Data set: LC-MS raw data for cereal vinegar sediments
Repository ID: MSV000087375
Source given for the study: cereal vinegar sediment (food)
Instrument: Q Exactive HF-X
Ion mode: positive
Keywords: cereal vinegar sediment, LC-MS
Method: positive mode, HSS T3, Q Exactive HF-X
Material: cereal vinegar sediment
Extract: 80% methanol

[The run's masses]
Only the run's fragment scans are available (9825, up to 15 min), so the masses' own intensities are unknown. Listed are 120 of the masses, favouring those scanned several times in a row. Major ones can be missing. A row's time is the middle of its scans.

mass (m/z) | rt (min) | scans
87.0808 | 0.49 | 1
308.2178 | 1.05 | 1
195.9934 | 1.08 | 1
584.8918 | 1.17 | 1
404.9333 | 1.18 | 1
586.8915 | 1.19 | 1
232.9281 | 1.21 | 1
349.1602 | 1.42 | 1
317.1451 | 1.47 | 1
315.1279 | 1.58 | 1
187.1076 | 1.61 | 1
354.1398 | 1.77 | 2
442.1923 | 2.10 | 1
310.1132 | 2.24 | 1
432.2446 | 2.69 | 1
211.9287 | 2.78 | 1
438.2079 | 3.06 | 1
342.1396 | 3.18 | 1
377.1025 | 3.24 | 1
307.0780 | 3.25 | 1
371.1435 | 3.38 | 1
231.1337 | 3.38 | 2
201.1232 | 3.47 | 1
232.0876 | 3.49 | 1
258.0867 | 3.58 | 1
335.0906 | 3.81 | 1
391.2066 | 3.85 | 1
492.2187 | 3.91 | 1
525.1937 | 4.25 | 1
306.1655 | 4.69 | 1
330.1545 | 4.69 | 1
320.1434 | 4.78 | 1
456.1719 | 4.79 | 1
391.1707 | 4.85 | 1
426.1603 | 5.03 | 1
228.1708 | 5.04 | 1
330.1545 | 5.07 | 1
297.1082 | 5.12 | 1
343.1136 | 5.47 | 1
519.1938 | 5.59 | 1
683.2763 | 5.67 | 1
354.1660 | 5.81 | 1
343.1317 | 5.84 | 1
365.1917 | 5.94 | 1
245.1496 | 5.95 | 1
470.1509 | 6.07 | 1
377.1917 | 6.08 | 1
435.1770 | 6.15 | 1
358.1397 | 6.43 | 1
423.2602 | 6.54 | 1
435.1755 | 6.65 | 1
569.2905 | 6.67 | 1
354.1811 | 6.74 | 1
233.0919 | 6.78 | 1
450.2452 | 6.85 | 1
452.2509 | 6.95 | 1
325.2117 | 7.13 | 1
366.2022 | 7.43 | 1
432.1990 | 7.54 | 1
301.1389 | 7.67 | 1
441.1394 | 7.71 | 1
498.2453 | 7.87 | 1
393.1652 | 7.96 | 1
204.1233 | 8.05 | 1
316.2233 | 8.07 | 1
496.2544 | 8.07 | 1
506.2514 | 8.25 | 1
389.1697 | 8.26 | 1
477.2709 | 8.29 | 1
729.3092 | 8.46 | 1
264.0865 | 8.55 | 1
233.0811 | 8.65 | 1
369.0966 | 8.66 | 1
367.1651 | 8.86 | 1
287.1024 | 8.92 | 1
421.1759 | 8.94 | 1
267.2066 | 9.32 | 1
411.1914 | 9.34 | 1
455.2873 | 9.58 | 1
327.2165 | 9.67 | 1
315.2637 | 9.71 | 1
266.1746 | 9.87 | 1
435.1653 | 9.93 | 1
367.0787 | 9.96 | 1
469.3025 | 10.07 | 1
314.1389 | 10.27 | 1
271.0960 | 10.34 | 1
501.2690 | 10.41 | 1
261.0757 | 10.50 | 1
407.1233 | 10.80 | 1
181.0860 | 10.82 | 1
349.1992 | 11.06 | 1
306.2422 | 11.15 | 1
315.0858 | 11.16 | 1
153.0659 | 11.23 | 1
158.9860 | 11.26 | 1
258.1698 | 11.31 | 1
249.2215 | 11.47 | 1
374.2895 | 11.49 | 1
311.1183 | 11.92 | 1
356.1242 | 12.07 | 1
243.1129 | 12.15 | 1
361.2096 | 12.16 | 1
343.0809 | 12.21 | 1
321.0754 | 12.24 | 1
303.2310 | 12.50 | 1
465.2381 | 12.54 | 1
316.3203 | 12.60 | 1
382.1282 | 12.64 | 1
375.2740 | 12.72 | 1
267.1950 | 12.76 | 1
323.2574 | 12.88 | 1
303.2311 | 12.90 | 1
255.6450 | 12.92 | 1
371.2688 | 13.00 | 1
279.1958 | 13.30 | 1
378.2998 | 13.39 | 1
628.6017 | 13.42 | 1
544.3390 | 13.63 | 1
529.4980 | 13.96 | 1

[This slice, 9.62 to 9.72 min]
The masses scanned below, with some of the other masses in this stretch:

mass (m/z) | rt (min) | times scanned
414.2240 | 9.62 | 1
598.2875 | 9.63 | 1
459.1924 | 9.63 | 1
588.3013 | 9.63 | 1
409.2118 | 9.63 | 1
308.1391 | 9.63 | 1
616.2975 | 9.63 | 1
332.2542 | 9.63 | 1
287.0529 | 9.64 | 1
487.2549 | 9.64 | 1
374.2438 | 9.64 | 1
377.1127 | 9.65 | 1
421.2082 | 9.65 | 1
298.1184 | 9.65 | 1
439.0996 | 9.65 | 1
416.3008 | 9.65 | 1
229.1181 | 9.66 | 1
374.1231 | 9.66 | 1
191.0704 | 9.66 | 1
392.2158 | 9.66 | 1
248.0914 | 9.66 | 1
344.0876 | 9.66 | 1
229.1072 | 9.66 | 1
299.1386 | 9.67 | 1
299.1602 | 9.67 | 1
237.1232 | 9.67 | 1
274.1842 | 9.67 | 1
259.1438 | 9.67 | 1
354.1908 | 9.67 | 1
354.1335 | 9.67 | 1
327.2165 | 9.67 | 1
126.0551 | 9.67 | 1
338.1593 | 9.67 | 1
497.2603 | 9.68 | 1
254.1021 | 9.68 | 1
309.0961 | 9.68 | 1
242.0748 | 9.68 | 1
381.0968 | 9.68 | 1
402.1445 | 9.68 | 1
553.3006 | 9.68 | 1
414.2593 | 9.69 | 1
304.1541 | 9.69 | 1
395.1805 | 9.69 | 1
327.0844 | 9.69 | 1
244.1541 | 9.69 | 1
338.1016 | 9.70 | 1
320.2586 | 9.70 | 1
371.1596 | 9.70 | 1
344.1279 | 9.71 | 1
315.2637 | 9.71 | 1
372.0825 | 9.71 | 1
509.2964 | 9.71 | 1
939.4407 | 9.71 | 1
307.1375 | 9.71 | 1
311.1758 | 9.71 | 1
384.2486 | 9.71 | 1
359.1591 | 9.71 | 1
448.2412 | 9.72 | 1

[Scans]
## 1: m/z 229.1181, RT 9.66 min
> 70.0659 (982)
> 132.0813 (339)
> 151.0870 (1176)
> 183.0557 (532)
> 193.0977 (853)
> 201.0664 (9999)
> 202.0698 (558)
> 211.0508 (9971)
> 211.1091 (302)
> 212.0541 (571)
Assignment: Ion formula C10H17N2O4+; adduct and structure open. A better scan would help confirm this.

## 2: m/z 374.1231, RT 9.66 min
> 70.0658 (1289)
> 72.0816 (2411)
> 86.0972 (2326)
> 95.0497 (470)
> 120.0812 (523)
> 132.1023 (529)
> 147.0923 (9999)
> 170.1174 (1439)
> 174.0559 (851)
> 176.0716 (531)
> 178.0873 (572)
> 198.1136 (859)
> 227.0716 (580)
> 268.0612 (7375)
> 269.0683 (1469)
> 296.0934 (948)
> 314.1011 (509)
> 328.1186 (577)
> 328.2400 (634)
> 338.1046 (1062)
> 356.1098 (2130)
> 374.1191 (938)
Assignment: Losses from the precursor: 2 H2O to 338.1046. Fragments with one fitting formula: 147.0923 C9H11N2+, 132.1023 C6H14NO2+, 120.0812 C8H10N+, 86.0972 C5H12N+, 72.0816 C4H10N+, 70.0658 C4H8N+. Formula candidates: C20H16N5O3+ 0.10. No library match.

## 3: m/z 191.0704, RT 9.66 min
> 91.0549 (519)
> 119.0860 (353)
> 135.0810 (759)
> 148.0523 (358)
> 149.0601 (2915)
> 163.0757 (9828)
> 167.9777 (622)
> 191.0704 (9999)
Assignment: Ion formula C11H11O3+; adduct and structure open. Confidence 1.00.
Assigned peaks: 191.0704 precursor; 163.0757 C10H11O2+ (loss of CO); 149.0601 C9H9O2+ (loss of C2H2O); 135.0810 C9H11O+ (loss of C2O2); 91.0549 C7H7+ (loss of C4H4O3)

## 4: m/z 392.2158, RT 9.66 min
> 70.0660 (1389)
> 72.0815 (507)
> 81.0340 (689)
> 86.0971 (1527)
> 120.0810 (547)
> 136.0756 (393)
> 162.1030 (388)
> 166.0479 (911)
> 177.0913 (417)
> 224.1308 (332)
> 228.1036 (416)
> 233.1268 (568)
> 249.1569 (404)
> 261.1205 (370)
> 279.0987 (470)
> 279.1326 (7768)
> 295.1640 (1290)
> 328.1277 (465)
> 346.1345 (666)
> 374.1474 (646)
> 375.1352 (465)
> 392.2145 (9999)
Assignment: Fragments with one fitting formula: 120.0810 C8H10N+, 86.0971 C5H12N+, 81.0340 C5H5O+, 72.0815 C4H10N+, 70.0660 C4H8N+. Formula: undetermined. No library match.

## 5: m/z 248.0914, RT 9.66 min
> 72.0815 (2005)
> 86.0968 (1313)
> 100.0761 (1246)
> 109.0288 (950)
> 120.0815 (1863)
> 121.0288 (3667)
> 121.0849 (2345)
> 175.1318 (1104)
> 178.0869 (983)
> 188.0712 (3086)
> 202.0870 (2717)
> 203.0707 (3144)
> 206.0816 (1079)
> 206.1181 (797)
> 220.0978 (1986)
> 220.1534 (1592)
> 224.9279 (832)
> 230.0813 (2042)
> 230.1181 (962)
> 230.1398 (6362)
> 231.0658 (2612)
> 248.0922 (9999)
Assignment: Ion formula C13H14NO4+; adduct and structure open. Confidence 0.99.
Assigned peaks: 248.0922 precursor; 231.0658 C13H11O4+ (loss of NH3); 230.0813 C13H12NO3+ (loss of H2O); 220.0978 C12H14NO3+ (loss of CO); 206.0816 C11H12NO3+ (loss of C2H2O); 203.0707 C12H11O3+ (loss of CH3NO); 202.0870 C12H12NO2+ (loss of CH2O2); 188.0712 C11H10NO2+ (loss of C2H4O2); 178.0869 C10H12NO2+ (loss of C3H2O2); 121.0288 C7H5O2+ (loss of C6H9NO2); 120.0815 C8H10N+ (loss of C5H4O4); 109.0288 C6H5O2+ (loss of C7H9NO2); 100.0761 C5H10NO+ (loss of C8H4O3)

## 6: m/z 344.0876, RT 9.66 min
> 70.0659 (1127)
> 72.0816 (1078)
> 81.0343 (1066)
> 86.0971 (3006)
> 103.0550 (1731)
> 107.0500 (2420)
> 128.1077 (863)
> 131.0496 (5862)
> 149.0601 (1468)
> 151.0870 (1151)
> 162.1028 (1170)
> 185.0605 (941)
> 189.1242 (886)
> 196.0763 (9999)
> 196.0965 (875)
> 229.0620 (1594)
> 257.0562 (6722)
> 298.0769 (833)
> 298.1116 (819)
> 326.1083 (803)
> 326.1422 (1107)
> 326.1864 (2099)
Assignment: Formula candidates: C16H14N3O6+ 0.71. Top candidate: [M+H]+ of C16H13N3O6. Under C16H14N3O6+: assigned product ions: 257.0562 C13H9N2O4+, 229.0620 C12H9N2O3+, 196.0763 C13H10NO+, 185.0605 C12H9O2+, 149.0601 C9H9O2+, 131.0496 C9H7O+, 107.0500 C7H7O+, 103.0550 C8H7+, 81.0343 C5H5O+, 70.0659 C4H8N+. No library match.

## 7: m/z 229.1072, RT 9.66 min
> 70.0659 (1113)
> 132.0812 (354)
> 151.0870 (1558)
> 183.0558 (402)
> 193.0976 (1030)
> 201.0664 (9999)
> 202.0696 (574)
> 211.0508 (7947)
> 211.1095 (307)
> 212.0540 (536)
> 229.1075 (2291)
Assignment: Fragments with one fitting formula: 151.0870 C8H11N2O+, 70.0659 C4H8N+. Formula: undetermined. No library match.

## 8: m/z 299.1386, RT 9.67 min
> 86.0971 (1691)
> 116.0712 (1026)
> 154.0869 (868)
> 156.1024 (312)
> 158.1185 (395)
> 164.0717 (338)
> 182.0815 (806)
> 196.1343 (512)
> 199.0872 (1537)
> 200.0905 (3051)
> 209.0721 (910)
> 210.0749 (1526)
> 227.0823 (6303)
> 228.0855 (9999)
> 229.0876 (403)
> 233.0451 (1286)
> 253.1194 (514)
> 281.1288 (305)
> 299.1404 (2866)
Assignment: Tentative composition C17H19N2O3+. Much of the strong signal is not assigned to this ion.

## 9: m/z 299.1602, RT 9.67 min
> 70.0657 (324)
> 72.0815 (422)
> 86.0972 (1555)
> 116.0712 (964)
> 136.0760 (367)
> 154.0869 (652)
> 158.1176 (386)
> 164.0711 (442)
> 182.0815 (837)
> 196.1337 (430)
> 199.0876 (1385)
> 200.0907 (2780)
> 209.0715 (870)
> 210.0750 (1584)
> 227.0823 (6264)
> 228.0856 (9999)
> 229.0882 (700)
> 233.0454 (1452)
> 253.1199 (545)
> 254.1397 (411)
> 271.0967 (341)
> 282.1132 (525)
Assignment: C14H23N2O5+; most likely C14H22N2O5 as [M+H]+. No structure assigned.

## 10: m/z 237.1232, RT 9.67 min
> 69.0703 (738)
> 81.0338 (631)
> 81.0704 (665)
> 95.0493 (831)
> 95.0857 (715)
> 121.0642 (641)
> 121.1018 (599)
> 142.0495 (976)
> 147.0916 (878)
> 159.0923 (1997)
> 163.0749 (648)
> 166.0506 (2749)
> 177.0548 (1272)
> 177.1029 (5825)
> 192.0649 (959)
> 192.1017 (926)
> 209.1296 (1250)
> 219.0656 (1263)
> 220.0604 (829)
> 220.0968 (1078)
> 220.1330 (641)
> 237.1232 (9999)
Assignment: Ion formula C12H17N2O3+; adduct and structure open. Confidence 0.98.
Assigned peaks: 237.1232 precursor; 209.1296 C11H17N2O2+ (loss of CO); 177.1029 C10H13N2O+ (loss of C2H4O2); 177.0548 C10H9O3+ (loss of C2H8N2); 166.0506 C8H8NO3+ (loss of C4H9N); 159.0923 C10H11N2+ (loss of C2H6O3); 147.0916 C9H11N2+ (loss of C3H6O3); 142.0495 C6H8NO3+ (loss of C6H9N); 121.1018 C9H13+ (loss of C3H4N2O3); 95.0857 C7H11+ (loss of C5H6N2O3); 95.0493 C6H7O+ (loss of C6H10N2O2); 81.0704 C6H9+ (loss of C6H8N2O3); 81.0338 C5H5O+ (loss of C7H12N2O2); 69.0703 C5H9+ (loss of C7H8N2O3)

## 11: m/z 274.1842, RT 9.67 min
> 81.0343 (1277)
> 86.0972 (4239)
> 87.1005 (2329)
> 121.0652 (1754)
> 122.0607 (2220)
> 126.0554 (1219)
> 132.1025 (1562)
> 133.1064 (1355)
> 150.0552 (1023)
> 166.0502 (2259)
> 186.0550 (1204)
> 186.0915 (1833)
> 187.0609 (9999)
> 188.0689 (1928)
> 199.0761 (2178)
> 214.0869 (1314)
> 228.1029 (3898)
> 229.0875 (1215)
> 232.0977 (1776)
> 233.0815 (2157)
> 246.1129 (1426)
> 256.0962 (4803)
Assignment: Fragments with one fitting formula: 132.1025 C6H14NO2+, 86.0972 C5H12N+. Formula: undetermined. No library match.

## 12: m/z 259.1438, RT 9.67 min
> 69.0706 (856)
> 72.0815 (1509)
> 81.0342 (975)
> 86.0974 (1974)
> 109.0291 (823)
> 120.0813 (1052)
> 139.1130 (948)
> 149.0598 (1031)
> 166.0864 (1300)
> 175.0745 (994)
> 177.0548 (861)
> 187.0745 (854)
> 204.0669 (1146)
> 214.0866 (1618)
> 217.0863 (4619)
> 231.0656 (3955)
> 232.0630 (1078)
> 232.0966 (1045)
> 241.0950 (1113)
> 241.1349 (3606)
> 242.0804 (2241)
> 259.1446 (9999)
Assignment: Tentative composition C15H19N2O2+. Another ion of the same compound would help confirm this. Confidence 0.51.
Assigned peaks: 259.1446 precursor; 241.1349 C15H17N2O+ (loss of H2O); 214.0866 C13H12NO2+ (loss of C2H7N); 166.0864 C9H12NO2+ (loss of C6H7N); 149.0598 C9H9O2+ (loss of C6H10N2); 139.1130 C9H15O+ (loss of C6H4N2O); 120.0813 C8H10N+ (loss of C7H9NO2); 109.0291 C6H5O2+ (loss of C9H14N2); 86.0974 C5H12N+ (loss of C10H7NO2); 81.0342 C5H5O+ (loss of C10H14N2O); 72.0815 C4H10N+ (loss of C11H9NO2); 69.0706 C5H9+ (loss of C10H10N2O2)

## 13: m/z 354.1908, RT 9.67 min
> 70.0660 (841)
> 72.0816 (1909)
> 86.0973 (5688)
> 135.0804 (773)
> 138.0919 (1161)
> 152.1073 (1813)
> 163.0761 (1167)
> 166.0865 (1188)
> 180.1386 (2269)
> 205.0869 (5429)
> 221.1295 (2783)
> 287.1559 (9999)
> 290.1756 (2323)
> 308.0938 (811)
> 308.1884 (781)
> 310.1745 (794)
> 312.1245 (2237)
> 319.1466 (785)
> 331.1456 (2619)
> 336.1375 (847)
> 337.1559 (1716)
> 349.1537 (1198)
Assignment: C18H28NO6+; most likely C18H27NO6 as [M+H]+. No structure assigned. Confidence 0.95. Likely class: Carboxylic acids and derivatives.
Assigned peaks: 290.1756 C17H24NO3+ (loss of CH2O2 + H2O); 205.0869 C12H13O3+ (loss of C6H15NO3); 180.1386 C11H18NO+ (loss of C7H10O5); 166.0865 C9H12NO2+ (loss of C9H16O4); 163.0761 C10H11O2+ (loss of C8H17NO4); 152.1073 C9H14NO+; 138.0919 C8H12NO+; 135.0804 C9H11O+; 86.0973 C5H12N+; 72.0816 C4H10N+; 70.0660 C4H8N+

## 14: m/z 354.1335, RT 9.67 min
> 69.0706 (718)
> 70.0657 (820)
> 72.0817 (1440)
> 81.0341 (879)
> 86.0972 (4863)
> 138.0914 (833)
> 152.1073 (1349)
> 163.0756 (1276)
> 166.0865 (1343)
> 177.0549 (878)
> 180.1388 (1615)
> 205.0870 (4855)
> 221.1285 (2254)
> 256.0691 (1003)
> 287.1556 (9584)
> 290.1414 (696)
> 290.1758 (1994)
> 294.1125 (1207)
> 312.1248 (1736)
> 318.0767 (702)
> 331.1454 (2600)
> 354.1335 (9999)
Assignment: Tentative composition C20H20NO5+. Another ion of the same compound would help confirm this.

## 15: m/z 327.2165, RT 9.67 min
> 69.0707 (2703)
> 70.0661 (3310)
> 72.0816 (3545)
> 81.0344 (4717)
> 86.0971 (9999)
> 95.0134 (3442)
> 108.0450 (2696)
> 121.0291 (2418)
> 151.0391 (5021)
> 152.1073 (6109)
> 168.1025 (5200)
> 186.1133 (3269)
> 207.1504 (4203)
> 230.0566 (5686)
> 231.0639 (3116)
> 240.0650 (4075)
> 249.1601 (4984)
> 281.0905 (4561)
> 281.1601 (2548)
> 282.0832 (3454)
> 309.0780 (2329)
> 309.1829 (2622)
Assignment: Fragments with one fitting formula: 108.0450 C6H6NO+, 95.0134 C5H3O2+, 86.0971 C5H12N+, 81.0344 C5H5O+, 72.0816 C4H10N+, 70.0661 C4H8N+, 69.0707 C5H9+. Formula: undetermined. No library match.

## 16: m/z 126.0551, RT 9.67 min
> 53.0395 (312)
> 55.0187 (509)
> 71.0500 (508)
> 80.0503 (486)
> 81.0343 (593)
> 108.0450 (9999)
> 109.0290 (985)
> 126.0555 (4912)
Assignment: Ion formula C6H8NO2+; adduct and structure open. Confidence 1.00.
Assigned peaks: 126.0555 precursor; 109.0290 C6H5O2+ (loss of NH3); 108.0450 C6H6NO+ (loss of H2O); 81.0343 C5H5O+ (loss of CH3NO); 80.0503 C5H6N+ (loss of CH2O2); 71.0500 C4H7O+ (loss of C2HNO); 55.0187 C3H3O+ (loss of C3H5NO)

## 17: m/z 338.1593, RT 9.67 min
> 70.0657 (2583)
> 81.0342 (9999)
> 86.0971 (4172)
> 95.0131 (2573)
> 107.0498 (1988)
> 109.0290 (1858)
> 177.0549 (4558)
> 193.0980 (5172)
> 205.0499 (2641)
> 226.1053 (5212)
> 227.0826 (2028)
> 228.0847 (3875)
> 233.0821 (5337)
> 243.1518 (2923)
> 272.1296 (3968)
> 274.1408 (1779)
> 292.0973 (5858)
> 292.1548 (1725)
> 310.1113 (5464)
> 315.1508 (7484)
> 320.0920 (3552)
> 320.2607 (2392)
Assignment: Tentative composition C17H24NO6+. Another ion of the same compound would help confirm this.

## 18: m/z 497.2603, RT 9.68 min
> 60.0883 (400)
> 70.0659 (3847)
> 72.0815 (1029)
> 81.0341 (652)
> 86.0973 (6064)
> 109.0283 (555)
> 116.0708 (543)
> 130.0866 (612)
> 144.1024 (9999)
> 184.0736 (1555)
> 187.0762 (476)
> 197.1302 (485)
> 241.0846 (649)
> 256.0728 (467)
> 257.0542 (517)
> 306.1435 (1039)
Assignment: Fragments with one fitting formula: 144.1024 C7H14NO2+, 130.0866 C6H12NO2+, 116.0708 C5H10NO2+, 86.0973 C5H12N+, 81.0341 C5H5O+, 72.0815 C4H10N+, 70.0659 C4H8N+. Formula candidates: C23H37N4O8+ 0.08. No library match.

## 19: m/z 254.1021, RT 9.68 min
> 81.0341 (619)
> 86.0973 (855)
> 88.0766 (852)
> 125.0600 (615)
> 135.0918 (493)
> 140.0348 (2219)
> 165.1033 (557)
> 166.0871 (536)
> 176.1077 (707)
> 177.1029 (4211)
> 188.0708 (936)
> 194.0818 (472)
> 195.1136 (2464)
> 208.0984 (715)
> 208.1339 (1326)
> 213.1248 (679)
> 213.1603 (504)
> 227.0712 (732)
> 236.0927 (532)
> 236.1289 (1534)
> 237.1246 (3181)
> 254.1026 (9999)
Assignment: Ion formula C12H16NO5+; adduct and structure open. Another ion of the same compound would help confirm this.

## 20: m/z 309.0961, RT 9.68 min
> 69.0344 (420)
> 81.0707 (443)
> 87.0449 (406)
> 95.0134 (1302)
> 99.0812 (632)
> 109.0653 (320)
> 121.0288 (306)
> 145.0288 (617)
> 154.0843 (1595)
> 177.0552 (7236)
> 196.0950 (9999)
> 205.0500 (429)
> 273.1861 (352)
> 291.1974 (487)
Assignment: Losses from the precursor: C5H8O4 to 177.0552. Fragments with one fitting formula: 99.0812 C6H11O+, 95.0134 C5H3O2+. Formula: undetermined. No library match.

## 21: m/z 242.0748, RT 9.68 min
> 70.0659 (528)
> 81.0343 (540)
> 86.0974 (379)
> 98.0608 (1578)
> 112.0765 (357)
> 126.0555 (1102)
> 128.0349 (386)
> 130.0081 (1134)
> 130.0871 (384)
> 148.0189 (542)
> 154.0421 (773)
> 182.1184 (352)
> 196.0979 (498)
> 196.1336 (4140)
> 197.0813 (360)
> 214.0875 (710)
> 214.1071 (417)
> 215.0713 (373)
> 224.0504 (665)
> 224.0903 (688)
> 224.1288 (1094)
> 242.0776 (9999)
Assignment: Fragments with one fitting formula: 128.0349 C5H6NO3+. Formula: undetermined. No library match.

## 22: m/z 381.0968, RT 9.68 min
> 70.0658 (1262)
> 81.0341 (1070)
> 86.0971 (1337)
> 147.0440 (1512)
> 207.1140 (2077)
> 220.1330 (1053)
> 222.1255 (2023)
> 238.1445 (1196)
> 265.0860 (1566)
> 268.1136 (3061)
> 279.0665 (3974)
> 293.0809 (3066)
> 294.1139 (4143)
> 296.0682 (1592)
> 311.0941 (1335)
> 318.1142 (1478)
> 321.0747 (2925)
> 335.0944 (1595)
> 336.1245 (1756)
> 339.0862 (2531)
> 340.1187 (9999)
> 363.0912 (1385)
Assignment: Fragments with one fitting formula: 86.0971 C5H12N+, 81.0341 C5H5O+, 70.0658 C4H8N+. Formula: undetermined. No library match.

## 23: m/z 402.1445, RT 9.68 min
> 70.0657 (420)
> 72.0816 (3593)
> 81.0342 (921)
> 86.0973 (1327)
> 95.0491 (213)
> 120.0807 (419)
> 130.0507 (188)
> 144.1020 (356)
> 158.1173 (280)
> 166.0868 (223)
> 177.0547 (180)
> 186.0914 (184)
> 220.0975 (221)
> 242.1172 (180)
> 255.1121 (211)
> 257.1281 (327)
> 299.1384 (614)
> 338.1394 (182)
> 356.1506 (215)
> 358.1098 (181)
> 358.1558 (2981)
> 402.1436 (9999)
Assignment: Losses from the precursor: CO2 to 358.1558. Fragments with one fitting formula: 130.0507 C5H8NO3+, 120.0807 C8H10N+, 86.0973 C5H12N+, 81.0342 C5H5O+, 72.0816 C4H10N+, 70.0657 C4H8N+. Formula: undetermined. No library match.

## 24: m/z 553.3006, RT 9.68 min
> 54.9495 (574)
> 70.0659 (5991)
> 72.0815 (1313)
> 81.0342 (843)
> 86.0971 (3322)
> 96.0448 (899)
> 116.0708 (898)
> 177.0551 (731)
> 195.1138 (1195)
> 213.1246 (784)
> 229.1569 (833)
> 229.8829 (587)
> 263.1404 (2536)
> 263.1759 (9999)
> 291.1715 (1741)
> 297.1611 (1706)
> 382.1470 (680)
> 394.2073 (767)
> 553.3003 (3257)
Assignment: Fragments with one fitting formula: 116.0708 C5H10NO2+, 96.0448 C5H6NO+, 86.0971 C5H12N+, 81.0342 C5H5O+, 72.0815 C4H10N+, 70.0659 C4H8N+. Formula: undetermined. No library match.

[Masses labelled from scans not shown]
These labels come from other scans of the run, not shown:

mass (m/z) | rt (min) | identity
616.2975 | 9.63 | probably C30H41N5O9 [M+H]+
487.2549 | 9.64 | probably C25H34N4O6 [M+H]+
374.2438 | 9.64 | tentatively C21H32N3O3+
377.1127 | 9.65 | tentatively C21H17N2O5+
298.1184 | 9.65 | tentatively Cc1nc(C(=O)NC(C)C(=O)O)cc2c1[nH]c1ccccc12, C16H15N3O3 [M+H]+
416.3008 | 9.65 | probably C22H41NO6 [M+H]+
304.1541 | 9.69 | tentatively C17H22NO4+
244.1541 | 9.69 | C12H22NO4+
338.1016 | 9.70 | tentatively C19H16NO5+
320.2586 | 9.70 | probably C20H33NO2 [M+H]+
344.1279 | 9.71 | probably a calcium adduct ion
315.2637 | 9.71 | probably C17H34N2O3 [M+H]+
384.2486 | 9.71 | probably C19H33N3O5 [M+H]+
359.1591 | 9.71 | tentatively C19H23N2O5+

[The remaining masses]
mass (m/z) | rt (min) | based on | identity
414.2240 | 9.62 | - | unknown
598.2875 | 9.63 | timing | probably [M+H-H2O]+ of the molecule that gives 616.2975 (C30H41N5O9)
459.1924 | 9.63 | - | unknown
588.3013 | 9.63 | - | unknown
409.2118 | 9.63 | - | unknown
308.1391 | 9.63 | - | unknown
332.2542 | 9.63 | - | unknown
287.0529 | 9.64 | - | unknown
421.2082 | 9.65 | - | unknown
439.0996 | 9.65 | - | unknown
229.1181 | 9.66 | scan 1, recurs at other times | probably C10H17N2O4+ (perhaps background, or a peak's tail)
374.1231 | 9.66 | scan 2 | unknown
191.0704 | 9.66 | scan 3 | C11H11O3+
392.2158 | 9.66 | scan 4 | unknown
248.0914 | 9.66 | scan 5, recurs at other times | C13H14NO4+ (perhaps background, or a peak's tail)
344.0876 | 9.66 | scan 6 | unknown
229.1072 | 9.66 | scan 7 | unknown
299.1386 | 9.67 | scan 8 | tentatively C17H19N2O3+ (the spectrum may be mixed)
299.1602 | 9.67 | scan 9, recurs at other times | probably C14H22N2O5 [M+H]+ (perhaps background, or a peak's tail)
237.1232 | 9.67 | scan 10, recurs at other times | C12H17N2O3+ (perhaps background, or a peak's tail)
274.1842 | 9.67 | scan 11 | unknown
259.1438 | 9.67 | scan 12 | tentatively C15H19N2O2+
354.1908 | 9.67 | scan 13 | probably C18H27NO6 [M+H]+
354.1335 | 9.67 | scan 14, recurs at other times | tentatively C20H20NO5+ (perhaps background, or a peak's tail)
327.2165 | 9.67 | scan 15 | unknown
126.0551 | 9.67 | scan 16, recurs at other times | C6H8NO2+ (perhaps background, or a peak's tail)
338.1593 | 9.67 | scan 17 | tentatively C17H24NO6+
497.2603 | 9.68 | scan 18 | unknown
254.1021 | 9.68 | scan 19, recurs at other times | probably C12H16NO5+ (perhaps background, or a peak's tail)
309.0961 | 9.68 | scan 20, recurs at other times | unknown (perhaps background, or a peak's tail)
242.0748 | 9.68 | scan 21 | unknown
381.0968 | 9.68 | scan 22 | unknown
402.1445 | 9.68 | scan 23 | unknown
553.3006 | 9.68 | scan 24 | unknown
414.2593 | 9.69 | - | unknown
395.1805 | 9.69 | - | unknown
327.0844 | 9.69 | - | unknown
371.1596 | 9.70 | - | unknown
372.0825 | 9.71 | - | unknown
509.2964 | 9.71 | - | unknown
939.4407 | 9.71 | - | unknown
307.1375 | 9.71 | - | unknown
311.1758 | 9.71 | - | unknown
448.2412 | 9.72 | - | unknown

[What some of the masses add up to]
- At 9.63 min, 2 masses probably come from one molecule, C30H41N5O9: 616.2975 [M+H]+ and 598.2875 [M+H-H2O]+.